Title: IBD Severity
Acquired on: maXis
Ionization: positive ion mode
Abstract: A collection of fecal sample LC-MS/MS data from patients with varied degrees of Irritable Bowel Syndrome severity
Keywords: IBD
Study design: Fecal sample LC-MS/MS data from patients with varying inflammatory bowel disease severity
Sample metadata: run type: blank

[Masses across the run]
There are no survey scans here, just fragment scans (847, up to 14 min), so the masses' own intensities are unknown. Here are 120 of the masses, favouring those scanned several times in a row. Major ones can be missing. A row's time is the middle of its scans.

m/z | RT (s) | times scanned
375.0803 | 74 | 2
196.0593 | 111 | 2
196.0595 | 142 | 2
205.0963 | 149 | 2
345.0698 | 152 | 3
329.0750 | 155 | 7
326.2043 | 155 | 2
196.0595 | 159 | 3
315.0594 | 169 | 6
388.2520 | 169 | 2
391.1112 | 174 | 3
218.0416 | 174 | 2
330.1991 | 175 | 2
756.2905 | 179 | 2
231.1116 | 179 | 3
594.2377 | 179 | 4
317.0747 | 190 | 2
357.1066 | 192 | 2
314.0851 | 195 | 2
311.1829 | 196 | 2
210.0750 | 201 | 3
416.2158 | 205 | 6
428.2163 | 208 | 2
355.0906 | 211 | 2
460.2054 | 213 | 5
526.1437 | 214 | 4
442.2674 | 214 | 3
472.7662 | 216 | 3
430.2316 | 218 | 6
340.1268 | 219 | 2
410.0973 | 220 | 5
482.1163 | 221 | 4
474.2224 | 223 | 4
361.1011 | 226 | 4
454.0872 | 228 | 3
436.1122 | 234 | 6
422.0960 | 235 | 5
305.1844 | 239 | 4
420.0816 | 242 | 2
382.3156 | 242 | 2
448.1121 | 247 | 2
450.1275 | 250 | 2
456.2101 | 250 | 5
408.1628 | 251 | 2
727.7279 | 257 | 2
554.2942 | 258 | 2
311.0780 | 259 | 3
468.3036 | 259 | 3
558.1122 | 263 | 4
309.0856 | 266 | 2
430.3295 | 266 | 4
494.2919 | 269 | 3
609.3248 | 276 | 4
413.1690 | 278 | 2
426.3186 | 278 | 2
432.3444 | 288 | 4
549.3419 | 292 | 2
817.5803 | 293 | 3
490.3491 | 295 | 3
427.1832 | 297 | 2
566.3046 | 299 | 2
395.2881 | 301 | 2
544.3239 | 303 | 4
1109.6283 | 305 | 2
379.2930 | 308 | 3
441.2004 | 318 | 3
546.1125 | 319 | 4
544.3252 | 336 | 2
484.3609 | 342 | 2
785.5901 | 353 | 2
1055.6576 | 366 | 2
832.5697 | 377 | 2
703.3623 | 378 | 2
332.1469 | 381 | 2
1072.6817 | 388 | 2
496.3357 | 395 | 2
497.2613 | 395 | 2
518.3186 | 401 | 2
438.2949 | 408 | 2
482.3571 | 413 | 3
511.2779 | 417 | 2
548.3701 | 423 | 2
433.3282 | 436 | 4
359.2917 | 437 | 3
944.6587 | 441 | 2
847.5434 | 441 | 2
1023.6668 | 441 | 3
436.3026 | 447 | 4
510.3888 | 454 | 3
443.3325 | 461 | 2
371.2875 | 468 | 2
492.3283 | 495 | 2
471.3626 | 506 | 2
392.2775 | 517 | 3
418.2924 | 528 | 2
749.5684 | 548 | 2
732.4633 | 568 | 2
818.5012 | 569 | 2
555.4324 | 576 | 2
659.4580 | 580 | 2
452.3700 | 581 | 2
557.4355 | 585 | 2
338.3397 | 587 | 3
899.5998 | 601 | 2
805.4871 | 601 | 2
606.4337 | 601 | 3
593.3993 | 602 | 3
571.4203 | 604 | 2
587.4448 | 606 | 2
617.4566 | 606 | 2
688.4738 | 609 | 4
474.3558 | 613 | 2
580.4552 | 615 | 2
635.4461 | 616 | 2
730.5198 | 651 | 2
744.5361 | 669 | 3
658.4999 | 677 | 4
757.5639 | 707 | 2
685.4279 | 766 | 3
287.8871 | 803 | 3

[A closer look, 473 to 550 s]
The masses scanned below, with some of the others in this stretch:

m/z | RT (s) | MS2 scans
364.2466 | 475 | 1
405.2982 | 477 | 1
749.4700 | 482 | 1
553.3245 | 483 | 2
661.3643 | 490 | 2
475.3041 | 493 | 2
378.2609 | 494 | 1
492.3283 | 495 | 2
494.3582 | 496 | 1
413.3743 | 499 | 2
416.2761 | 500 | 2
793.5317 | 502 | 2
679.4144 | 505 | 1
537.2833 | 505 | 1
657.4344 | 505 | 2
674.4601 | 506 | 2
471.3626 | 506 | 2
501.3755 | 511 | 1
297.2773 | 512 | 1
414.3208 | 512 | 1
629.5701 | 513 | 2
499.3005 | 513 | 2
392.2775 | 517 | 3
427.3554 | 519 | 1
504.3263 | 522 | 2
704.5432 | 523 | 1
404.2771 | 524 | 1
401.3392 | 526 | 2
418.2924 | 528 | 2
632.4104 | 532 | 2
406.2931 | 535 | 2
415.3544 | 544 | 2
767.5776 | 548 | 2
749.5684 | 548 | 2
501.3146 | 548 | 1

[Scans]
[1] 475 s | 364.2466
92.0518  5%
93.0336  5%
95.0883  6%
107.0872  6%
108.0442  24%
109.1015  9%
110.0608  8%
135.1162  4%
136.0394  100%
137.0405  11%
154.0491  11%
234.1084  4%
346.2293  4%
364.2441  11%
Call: Likely 2-hydroxy-5-(tetradecanoylamino)benzoic acid, CCCCCCCCCCCCCC(=O)Nc1ccc(O)c(C(=O)O)c1 or a close isomer (C21H33NO4, [M+H]+). Likely class: Benzene and substituted derivatives.
Peaks:
m/z 364.2441 precursor
m/z 154.0491 C7H8NO3+
m/z 136.0394 C7H6NO2+
m/z 110.0608 C6H8NO+
m/z 109.1015 C8H13+
m/z 108.0442 C6H6NO+
m/z 93.0336 C6H5O+

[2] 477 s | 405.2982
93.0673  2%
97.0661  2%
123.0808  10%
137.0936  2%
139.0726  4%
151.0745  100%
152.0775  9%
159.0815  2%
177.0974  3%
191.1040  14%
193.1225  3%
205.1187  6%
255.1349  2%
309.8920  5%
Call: [M+H]+ of C25H40O4; a weak lead is 11'-Carboxy-gamma-chromanol, Cc1c(O)cc2c(c1C)OC(C)(CCCC(C)CCCC(C)CCC(=O)O)CC2 or something close to it. A better scan would help confirm this.
Peaks:
m/z 151.0745 C9H11O2+
m/z 123.0808 C8H11O+

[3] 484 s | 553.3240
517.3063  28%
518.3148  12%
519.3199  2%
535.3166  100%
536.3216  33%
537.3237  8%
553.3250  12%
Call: Mass differences fit H2O to 535.3166, 2 H2O to 517.3063. Ranked ion formulas (unconfirmed): C32H45N2O6+, score 0.63. Assuming C32H45N2O6+: assigned product ions: 535.3166 C32H43N2O5+, 517.3063 C32H41N2O4+. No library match.

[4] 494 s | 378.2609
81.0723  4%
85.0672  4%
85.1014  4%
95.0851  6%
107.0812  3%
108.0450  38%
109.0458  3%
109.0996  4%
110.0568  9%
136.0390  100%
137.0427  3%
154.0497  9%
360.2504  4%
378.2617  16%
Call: Ion formula C22H36NO4+; adduct and structure open. Likely class: Benzene and substituted derivatives.
Peaks:
m/z 378.2617 precursor
m/z 360.2504 C22H34NO3+ (H2O lost)
m/z 154.0497 C7H8NO3+
m/z 136.0390 C7H6NO2+
m/z 109.0996 C8H13+
m/z 108.0450 C6H6NO+
m/z 95.0851 C7H11+

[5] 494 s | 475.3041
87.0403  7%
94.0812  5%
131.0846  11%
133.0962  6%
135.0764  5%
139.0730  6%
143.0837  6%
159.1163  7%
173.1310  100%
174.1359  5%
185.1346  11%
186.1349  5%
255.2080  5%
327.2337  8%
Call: Likely formula C28H42O6 ([M+H]+, ion C28H43O6+).
Peaks:
m/z 255.2080 C19H27+
m/z 173.1310 C13H17+
m/z 159.1163 C12H15+
m/z 143.0837 C11H11+
m/z 131.0846 C10H11+
Chance of each structure for C28H42O6 [M+H]+:
Ambruticin, CCC1OC(C(C)=CC(C)C=CC2C(C)C2C=CC2OC(CC(=O)O)CC(O)C2O)CC=C1C 46%
C=C1CC23CC1CCC2C1(C)CCC(OC(=O)CC)C(C)(COC(C)=O)C1CC3OC(=O)CC 10%
C=C1CCC2C3(C)COC(C)(C)OC3CCC2(C)C1CC=C1C(=O)OCC1OC(=O)CCCC 5%
something else 39%

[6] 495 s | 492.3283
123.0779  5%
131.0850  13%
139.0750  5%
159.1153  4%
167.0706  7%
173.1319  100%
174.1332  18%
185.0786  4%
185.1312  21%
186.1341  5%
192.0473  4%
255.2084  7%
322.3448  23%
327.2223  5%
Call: Appears at about the same time as scan 5, and together they fit one molecule, C28H42O6, as [M+H]+ there and [M+NH4]+ here. The ion is then C28H46NO6+.
Peaks:
m/z 255.2084 C19H27+
m/z 185.1312 C14H17+
m/z 173.1319 C13H17+
m/z 167.0706 C9H11O3+
m/z 139.0750 C8H11O2+
m/z 131.0850 C10H11+
Chance of each structure for C28H42O6 [M+NH4]+:
CC(=O)OCCOCCOCCOC(=O)C1(C)CCCC2(C)c3ccc(C(C)C)cc3CCC12 (in silico) 16%
COC(=O)CCOCCOCCOC(=O)C1(C)CCCC2(C)c3ccc(C(C)C)cc3CCC12 (in silico) 3%
something else 81%

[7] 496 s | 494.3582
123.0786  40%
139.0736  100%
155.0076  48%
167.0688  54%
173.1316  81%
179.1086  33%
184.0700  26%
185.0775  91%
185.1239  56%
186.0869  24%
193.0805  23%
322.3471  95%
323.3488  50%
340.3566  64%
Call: Best ion formula, uncertain: C25H53NO6P+. This spectrum alone may not be enough to confirm it.

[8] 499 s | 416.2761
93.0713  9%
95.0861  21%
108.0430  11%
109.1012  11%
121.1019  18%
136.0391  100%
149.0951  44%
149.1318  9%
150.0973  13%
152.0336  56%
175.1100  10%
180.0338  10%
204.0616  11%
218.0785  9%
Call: Likely formula C25H37NO4 ([M+H]+, ion C25H38NO4+). Likely class: Benzene and substituted derivatives. A better scan would help confirm this.
Peaks:
m/z 175.1100 C12H15O+
m/z 152.0336 C7H6NO3+
m/z 149.1318 C11H17+
m/z 149.0951 C10H13O+
m/z 136.0391 C7H6NO2+
m/z 121.1019 C9H13+
m/z 109.1012 C8H13+
m/z 108.0430 C6H6NO+
m/z 95.0861 C7H11+

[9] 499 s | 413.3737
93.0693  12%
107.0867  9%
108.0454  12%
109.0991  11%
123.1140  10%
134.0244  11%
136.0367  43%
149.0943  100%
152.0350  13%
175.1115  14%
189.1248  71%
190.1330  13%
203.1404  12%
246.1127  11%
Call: Best ion formula, uncertain: C29H49O+. A better scan would help confirm this. Some main peaks are unassigned, so the spectrum may be mixed.

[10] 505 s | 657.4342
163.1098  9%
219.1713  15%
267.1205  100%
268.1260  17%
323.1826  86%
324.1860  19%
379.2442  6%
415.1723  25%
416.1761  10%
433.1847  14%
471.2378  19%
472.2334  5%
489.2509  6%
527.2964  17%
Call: Tentatively CC(C)(C)c1cc(CCC(=O)OCC(CO)(CO)COC(=O)CCc2cc(C(C)(C)C)c(O)c(C(C)(C)C)c2)cc(C(C)(C)C)c1O (C39H60O8, [M+H]+). Likely class: Benzene and substituted derivatives.
Peaks:
m/z 527.2964 C31H43O7+
m/z 471.2378 C27H35O7+
m/z 433.1847 C23H29O8+
m/z 415.1723 C23H27O7+
m/z 379.2442 C22H35O5+
m/z 323.1826 C18H27O5+
m/z 267.1205 C14H19O5+
Chance of each structure for C39H60O8 [M+H]+:
CC(C)(C)c1cc(CCC(=O)OCC(CO)(CO)COC(=O)CCc2cc(C(C)(C)C)c(O)c(C(C)(C)C)c2)cc(C(C)(C)C)c1O 64%
CC(C)(C)c1cc(CCC(=O)OCC(C)(COC(=O)CCc2cc(C(C)(C)C)c(O)c(C(C)(C)C)c2)C(O)O)cc(C(C)(C)C)c1O 7%
something else 29%

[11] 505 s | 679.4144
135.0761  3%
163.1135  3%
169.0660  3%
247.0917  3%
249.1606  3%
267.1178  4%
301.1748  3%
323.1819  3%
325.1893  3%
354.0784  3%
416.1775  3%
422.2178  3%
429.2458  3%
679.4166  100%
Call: Appears at about the same time as scan 10, and the two masses fit one molecule, C39H60O8, as [M+H]+ there and [M+Na]+ here. Tentatively CC(C)(C)c1cc(CCC(=O)OCC(CO)(CO)COC(=O)CCc2cc(C(C)(C)C)c(O)c(C(C)(C)C)c2)cc(C(C)(C)C)c1O (C39H60O8, [M+Na]+). Likely class: Benzene and substituted derivatives. Another ion of the same compound would help confirm this.
Peaks:
m/z 679.4166 precursor
m/z 416.1775 C21H29NaO7+•
m/z 301.1748 C17H26NaO3+
m/z 247.0917 C12H16NaO4+

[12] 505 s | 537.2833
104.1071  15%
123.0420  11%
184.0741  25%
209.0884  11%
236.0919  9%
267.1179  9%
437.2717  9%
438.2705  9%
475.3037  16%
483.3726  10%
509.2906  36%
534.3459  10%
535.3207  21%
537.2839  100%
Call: Mass differences fit CO to 509.2906. Small ions: 104.1071 C5H14NO+. No formula scored well. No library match.

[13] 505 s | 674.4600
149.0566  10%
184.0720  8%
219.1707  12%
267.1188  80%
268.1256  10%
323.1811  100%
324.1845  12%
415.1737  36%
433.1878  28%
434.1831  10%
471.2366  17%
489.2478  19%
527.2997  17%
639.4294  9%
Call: Appears at about the same time as scan 10, and together they fit one molecule, C39H60O8, as [M+H]+ there and [M+NH4]+ here. That would make the ion C39H64NO8+.

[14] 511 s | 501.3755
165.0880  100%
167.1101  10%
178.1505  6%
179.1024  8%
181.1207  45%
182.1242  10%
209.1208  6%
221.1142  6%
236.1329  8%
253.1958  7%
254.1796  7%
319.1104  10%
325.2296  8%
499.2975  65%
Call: No formula scored well. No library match.

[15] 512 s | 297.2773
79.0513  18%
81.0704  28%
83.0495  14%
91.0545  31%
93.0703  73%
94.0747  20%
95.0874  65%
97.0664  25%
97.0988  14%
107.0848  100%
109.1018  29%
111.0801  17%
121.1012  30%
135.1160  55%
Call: Ion formula C19H37O2+; adduct and structure open.
Peaks:
m/z 135.1160 C10H15+
m/z 121.1012 C9H13+
m/z 111.0801 C7H11O+
m/z 109.1018 C8H13+
m/z 107.0848 C8H11+
m/z 93.0703 C7H9+
m/z 91.0545 C7H7+
m/z 83.0495 C5H7O+
m/z 81.0704 C6H9+

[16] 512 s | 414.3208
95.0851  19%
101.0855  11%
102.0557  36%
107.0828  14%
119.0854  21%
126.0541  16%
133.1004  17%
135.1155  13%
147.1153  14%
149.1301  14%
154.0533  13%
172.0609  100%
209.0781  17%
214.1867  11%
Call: Small ions: 133.1004 C10H13+, 119.0854 C9H11+, 102.0557 C4H8NO2+, 95.0851 C7H11+. No formula scored well. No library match.

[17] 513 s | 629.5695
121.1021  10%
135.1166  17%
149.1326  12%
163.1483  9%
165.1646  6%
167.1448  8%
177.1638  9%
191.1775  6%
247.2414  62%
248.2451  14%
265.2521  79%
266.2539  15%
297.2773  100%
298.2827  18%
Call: Ion formula C38H77O6+; adduct and structure open. Likely class: Fatty Acyls.
Peaks:
m/z 297.2773 C19H37O2+
m/z 265.2521 C18H33O+
m/z 247.2414 C18H31+
m/z 191.1775 C14H23+
m/z 177.1638 C13H21+
m/z 163.1483 C12H19+
m/z 149.1326 C11H17+
m/z 135.1166 C10H15+

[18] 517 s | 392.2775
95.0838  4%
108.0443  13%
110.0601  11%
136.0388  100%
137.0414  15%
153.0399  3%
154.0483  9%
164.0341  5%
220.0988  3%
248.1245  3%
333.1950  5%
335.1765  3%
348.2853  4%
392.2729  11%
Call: Likely 5-(hexadecanoylamino)-2-hydroxybenzoic acid, CCCCCCCCCCCCCCCC(=O)Nc1ccc(O)c(C(=O)O)c1 or a close isomer (C23H37NO4, [M+H]+). Likely class: Benzene and substituted derivatives.
Peaks:
m/z 164.0341 C8H6NO3+
m/z 154.0483 C7H8NO3+
m/z 136.0388 C7H6NO2+
m/z 110.0601 C6H8NO+
m/z 108.0443 C6H6NO+

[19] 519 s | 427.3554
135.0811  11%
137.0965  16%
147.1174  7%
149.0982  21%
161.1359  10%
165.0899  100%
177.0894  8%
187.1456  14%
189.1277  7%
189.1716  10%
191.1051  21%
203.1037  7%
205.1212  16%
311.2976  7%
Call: Likely formula C29H46O2 ([M+H]+, ion C29H47O2+). Likely class: Prenol lipids.
Peaks:
m/z 205.1212 C13H17O2+
m/z 191.1051 C12H15O2+
m/z 189.1277 C13H17O+
m/z 177.0894 C11H13O2+
m/z 165.0899 C10H13O2+
m/z 147.1174 C11H15+
m/z 137.0965 C9H13O+
m/z 135.0811 C9H11O+

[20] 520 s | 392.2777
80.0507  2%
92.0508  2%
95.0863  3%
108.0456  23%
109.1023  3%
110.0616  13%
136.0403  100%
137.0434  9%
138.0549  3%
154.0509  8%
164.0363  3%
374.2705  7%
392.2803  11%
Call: Best ion formula, uncertain: C23H38NO4+. A better scan would help confirm this.

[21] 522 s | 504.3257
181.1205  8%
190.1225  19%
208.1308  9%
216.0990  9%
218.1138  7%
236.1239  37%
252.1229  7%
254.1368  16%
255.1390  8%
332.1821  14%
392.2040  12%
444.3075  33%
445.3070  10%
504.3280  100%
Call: Best ion formula, uncertain: C27H47NNaO6+.
Peaks:
m/z 504.3280 precursor
m/z 444.3075 C25H43NNaO4+ (C2H4O2 lost)
m/z 392.2040 C19H31NNaO6+
m/z 332.1821 C17H27NNaO4+
m/z 252.1229 C13H18NO4+
m/z 236.1239 C11H19NNaO3+
m/z 218.1138 C11H17NNaO2+
m/z 216.0990 C11H15NNaO2+
m/z 190.1225 C12H16NO+

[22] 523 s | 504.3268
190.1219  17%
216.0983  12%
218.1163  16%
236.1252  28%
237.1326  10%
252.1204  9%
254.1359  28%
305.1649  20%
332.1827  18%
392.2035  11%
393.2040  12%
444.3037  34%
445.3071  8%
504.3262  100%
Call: Best ion formula, uncertain: C27H47NNaO6+.
Peaks:
m/z 504.3262 precursor
m/z 444.3037 C25H43NNaO4+ (C2H4O2 lost)
m/z 392.2035 C19H31NNaO6+
m/z 332.1827 C17H27NNaO4+
m/z 237.1326 C10H21O6+
m/z 236.1252 C11H19NNaO3+
m/z 218.1163 C13H16NO2+
m/z 216.0983 C11H15NNaO2+
m/z 190.1219 C12H16NO+

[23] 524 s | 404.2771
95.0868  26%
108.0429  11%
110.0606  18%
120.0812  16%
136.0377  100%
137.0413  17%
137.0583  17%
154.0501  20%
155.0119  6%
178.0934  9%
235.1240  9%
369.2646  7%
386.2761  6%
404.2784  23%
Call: Best ion formula, uncertain: C24H38NO4+.
Peaks:
m/z 404.2784 precursor
m/z 154.0501 C7H8NO3+
m/z 137.0583 C8H9O2+
m/z 136.0377 C7H6NO2+
m/z 120.0812 C8H10N+
m/z 110.0606 C6H8NO+
m/z 108.0429 C6H6NO+

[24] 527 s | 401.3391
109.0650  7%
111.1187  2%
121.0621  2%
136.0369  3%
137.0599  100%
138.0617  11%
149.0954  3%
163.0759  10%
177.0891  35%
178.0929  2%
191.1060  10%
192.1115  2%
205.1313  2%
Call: Ion formula C27H45O2+; adduct and structure open. Likely class: Prenol lipids.
Peaks:
m/z 191.1060 C12H15O2+
m/z 177.0891 C11H13O2+
m/z 163.0759 C10H11O2+
m/z 137.0599 C8H9O2+
m/z 109.0650 C7H9O+

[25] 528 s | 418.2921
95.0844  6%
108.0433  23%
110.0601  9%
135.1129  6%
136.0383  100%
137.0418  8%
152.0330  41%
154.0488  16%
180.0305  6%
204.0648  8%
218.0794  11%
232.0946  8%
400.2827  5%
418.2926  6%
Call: Ion formula C25H40NO4+; adduct and structure open. Likely class: Benzene and substituted derivatives.
Peaks:
m/z 418.2926 precursor
m/z 400.2827 C25H38NO3+ (H2O lost)
m/z 232.0946 C13H14NO3+
m/z 218.0794 C12H12NO3+
m/z 204.0648 C11H10NO3+
m/z 154.0488 C7H8NO3+
m/z 152.0330 C7H6NO3+
m/z 136.0383 C7H6NO2+
m/z 110.0601 C6H8NO+
m/z 108.0433 C6H6NO+
m/z 95.0844 C7H11+

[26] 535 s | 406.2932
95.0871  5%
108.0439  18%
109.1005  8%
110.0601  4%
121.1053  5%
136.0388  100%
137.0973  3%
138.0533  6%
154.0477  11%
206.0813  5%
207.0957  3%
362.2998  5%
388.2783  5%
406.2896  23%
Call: Likely formula C24H39NO4 ([M+H]+, ion C24H40NO4+).
Peaks:
m/z 406.2896 precursor
m/z 206.0813 C11H12NO3+
m/z 138.0533 C7H8NO2+
m/z 136.0388 C7H6NO2+
m/z 109.1005 C8H13+
m/z 108.0439 C6H6NO+

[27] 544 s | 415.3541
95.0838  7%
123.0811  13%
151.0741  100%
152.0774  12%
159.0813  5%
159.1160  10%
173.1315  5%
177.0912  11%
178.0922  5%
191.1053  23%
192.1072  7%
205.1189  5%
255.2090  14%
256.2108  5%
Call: Best ion formula, uncertain: C28H47O2+. Likely class: Prenol lipids.
Peaks:
m/z 255.2090 C19H27+
m/z 191.1053 C12H15O2+
m/z 177.0912 C11H13O2+
m/z 173.1315 C13H17+
m/z 159.1160 C12H15+
m/z 151.0741 C9H11O2+
m/z 123.0811 C8H11O+
Chance of each structure for C28H46O2 [M+H]+:
CC(C)=CCCC(C)CCCC(C)CCCC1(C)CCc2cc(O)c(C)c(C)c2O1 28%
CC(C)=CCCC(C)CCCC(C)CCCC1(C)CCc2c(C)c(O)cc(C)c2O1 13%
something else 59%

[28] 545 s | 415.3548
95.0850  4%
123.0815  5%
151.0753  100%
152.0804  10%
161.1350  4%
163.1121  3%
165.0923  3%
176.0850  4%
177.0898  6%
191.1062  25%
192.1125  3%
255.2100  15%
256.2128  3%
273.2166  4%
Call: Best ion formula, uncertain: C28H47O2+.
Peaks:
m/z 255.2100 C19H27+
m/z 191.1062 C12H15O2+
m/z 177.0898 C11H13O2+
m/z 151.0753 C9H11O2+
Chance of each structure for C28H46O2 [M+H]+:
CC(C)=CCCC(C)CCCC(C)CCCC1(C)CCc2cc(O)c(C)c(C)c2O1 28%
CC(C)=CCCC(C)CCCC(C)CCCC1(C)CCc2c(C)c(O)cc(C)c2O1 13%
something else 59%

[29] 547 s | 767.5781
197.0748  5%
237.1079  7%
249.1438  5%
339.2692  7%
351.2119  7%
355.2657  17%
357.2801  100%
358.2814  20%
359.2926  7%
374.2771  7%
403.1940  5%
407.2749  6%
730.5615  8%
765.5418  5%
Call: Likely formula C48H78O7 ([M+H]+, ion C48H79O7+). Likely class: Steroids and steroid derivatives.
Peaks:
m/z 359.2926 C24H39O2+
m/z 357.2801 C24H37O2+
m/z 351.2119 C27H27+
m/z 339.2692 C24H35O+
Chance of each structure for C48H78O7 [M+H]+:
CC(CCC(=O)OC1CCC2(C)C(C1)CC(O)C1C2CCC2(C)C(C(C)CCC(=O)O)CCC12)C1CCC2C3C(O)CC4CC(O)CCC4(C)C3CCC12C 14%
CC(CCC(=O)OC1CCC2(C)C(CCC3C2CC(O)C2(C)C(C(C)CCC(=O)O)CCC32)C1)C1CCC2C3CCC4CC(O)CCC4(C)C3CC(O)C12C 7%
CC(CCC(=O)O)C1CCC2C3C(O)CC4CC(OC(=O)CCC(C)C5CCC6C7CCC8CC(O)CCC8(C)C7CC(O)C56C)CCC4(C)C3CCC12C 3%
CC(CCC(=O)OC1CCC2(C)C(CCC3C2CC(O)C2(C)C(C(C)CCC(=O)O)CCC32)C1)C1CCC2C3C(O)CC4CC(O)CCC4(C)C3CCC12C 3%
something else 73%

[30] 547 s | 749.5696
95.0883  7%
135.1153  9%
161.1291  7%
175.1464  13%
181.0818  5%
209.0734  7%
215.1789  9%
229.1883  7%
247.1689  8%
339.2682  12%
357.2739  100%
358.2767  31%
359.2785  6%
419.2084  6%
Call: Best ion formula, uncertain: C48H77O6+. Some main peaks are unassigned, so the spectrum may be mixed.

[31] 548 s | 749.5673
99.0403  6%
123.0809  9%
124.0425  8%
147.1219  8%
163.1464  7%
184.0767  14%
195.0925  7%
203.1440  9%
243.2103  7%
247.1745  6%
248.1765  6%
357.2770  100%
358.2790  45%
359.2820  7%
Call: Best ion formula, uncertain: C48H77O6+.
Peaks:
m/z 357.2770 C24H37O2+
m/z 243.2103 C18H27+
m/z 163.1464 C12H19+
m/z 123.0809 C8H11O+

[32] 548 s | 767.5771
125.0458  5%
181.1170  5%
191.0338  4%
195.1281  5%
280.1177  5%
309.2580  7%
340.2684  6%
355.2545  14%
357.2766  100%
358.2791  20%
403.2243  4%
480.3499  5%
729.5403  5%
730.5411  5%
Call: Likely formula C48H78O7 ([M+H]+, ion C48H79O7+). Likely class: Steroids and steroid derivatives.
Peaks:
m/z 403.2243 C27H31O3+
m/z 357.2766 C24H37O2+
m/z 309.2580 C23H33+
m/z 191.0338 C10H7O4+
Chance of each structure for C48H78O7 [M+H]+:
CC(CCC(=O)OC1CCC2(C)C(C1)CC(O)C1C2CCC2(C)C(C(C)CCC(=O)O)CCC12)C1CCC2C3C(O)CC4CC(O)CCC4(C)C3CCC12C 14%
CC(CCC(=O)OC1CCC2(C)C(C1)CC(O)C1C2CCC2(C)C(C(C)CCC(=O)O)CCC12)C1CCC2C3CC(O)C4CC(O)CCC4(C)C3CCC12C 4%
something else 82%

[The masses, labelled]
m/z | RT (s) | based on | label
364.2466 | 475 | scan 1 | likely 2-hydroxy-5-(tetradecanoylamino)benzoic acid or an isomer, C21H33NO4 [M+H]+
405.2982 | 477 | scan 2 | tentatively 11'-Carboxy-gamma-chromanol or an isomer, C25H40O4 [M+H]+
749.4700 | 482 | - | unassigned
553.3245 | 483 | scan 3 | unassigned
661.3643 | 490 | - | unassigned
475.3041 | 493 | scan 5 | probably C28H42O6 [M+H]+
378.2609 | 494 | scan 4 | C22H36NO4+
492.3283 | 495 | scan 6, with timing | probably [M+NH4]+ of the molecule that gives 475.3041 (C28H42O6)
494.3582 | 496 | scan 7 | tentatively C25H53NO6P+
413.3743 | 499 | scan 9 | tentatively C29H49O+ (the spectrum may be mixed)
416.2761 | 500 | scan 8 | probably C25H37NO4 [M+H]+
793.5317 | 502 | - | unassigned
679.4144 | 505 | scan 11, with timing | probably [M+Na]+ of the molecule that gives 657.4344 (C39H60O8), usually a lab contaminant
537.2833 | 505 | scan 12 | unassigned
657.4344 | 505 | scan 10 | tentatively CC(C)(C)c1cc(CCC(=O)OCC(CO)(CO)COC(=O)CCc2cc(C(C)(C)C)c(O)c(C(C)(C)C)c2)cc(C(C)(C)C)c1O, C39H60O8 [M+H]+, usually a lab contaminant
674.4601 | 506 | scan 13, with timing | probably [M+NH4]+ of the molecule that gives 657.4344 (C39H60O8), usually a lab contaminant
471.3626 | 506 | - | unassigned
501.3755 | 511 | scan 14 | unassigned
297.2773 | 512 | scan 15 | C19H37O2+
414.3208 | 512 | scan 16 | unassigned
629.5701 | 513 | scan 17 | C38H77O6+
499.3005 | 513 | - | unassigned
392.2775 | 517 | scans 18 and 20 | likely 5-(hexadecanoylamino)-2-hydroxybenzoic acid or an isomer, C23H37NO4 [M+H]+
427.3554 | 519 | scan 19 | probably C29H46O2 [M+H]+
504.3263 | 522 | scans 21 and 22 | tentatively C27H47NNaO6+
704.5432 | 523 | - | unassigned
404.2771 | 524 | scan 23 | tentatively C24H38NO4+
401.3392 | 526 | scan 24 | C27H45O2+
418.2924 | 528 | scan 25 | C25H40NO4+
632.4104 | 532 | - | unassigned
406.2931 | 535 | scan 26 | probably C24H39NO4 [M+H]+
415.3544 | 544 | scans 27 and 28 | tentatively C28H47O2+
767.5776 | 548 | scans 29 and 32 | probably C48H78O7 [M+H]+
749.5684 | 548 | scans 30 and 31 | tentatively C48H77O6+ (the spectrum may be mixed)
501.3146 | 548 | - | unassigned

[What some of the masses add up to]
- At 493 s, 2 masses probably come from one molecule, C28H42O6: 475.3041 [M+H]+ and 492.3283 [M+NH4]+.
- At 505 s, 3 masses probably come from one molecule, tentatively CC(C)(C)c1cc(CCC(=O)OCC(CO)(CO)COC(=O)CCc2cc(C(C)(C)C)c(O)c(C(C)(C)C)c2)cc(C(C)(C)C)c1O (C39H60O8), usually a lab contaminant: 657.4344 [M+H]+, 679.4144 [M+Na]+ and 674.4601 [M+NH4]+.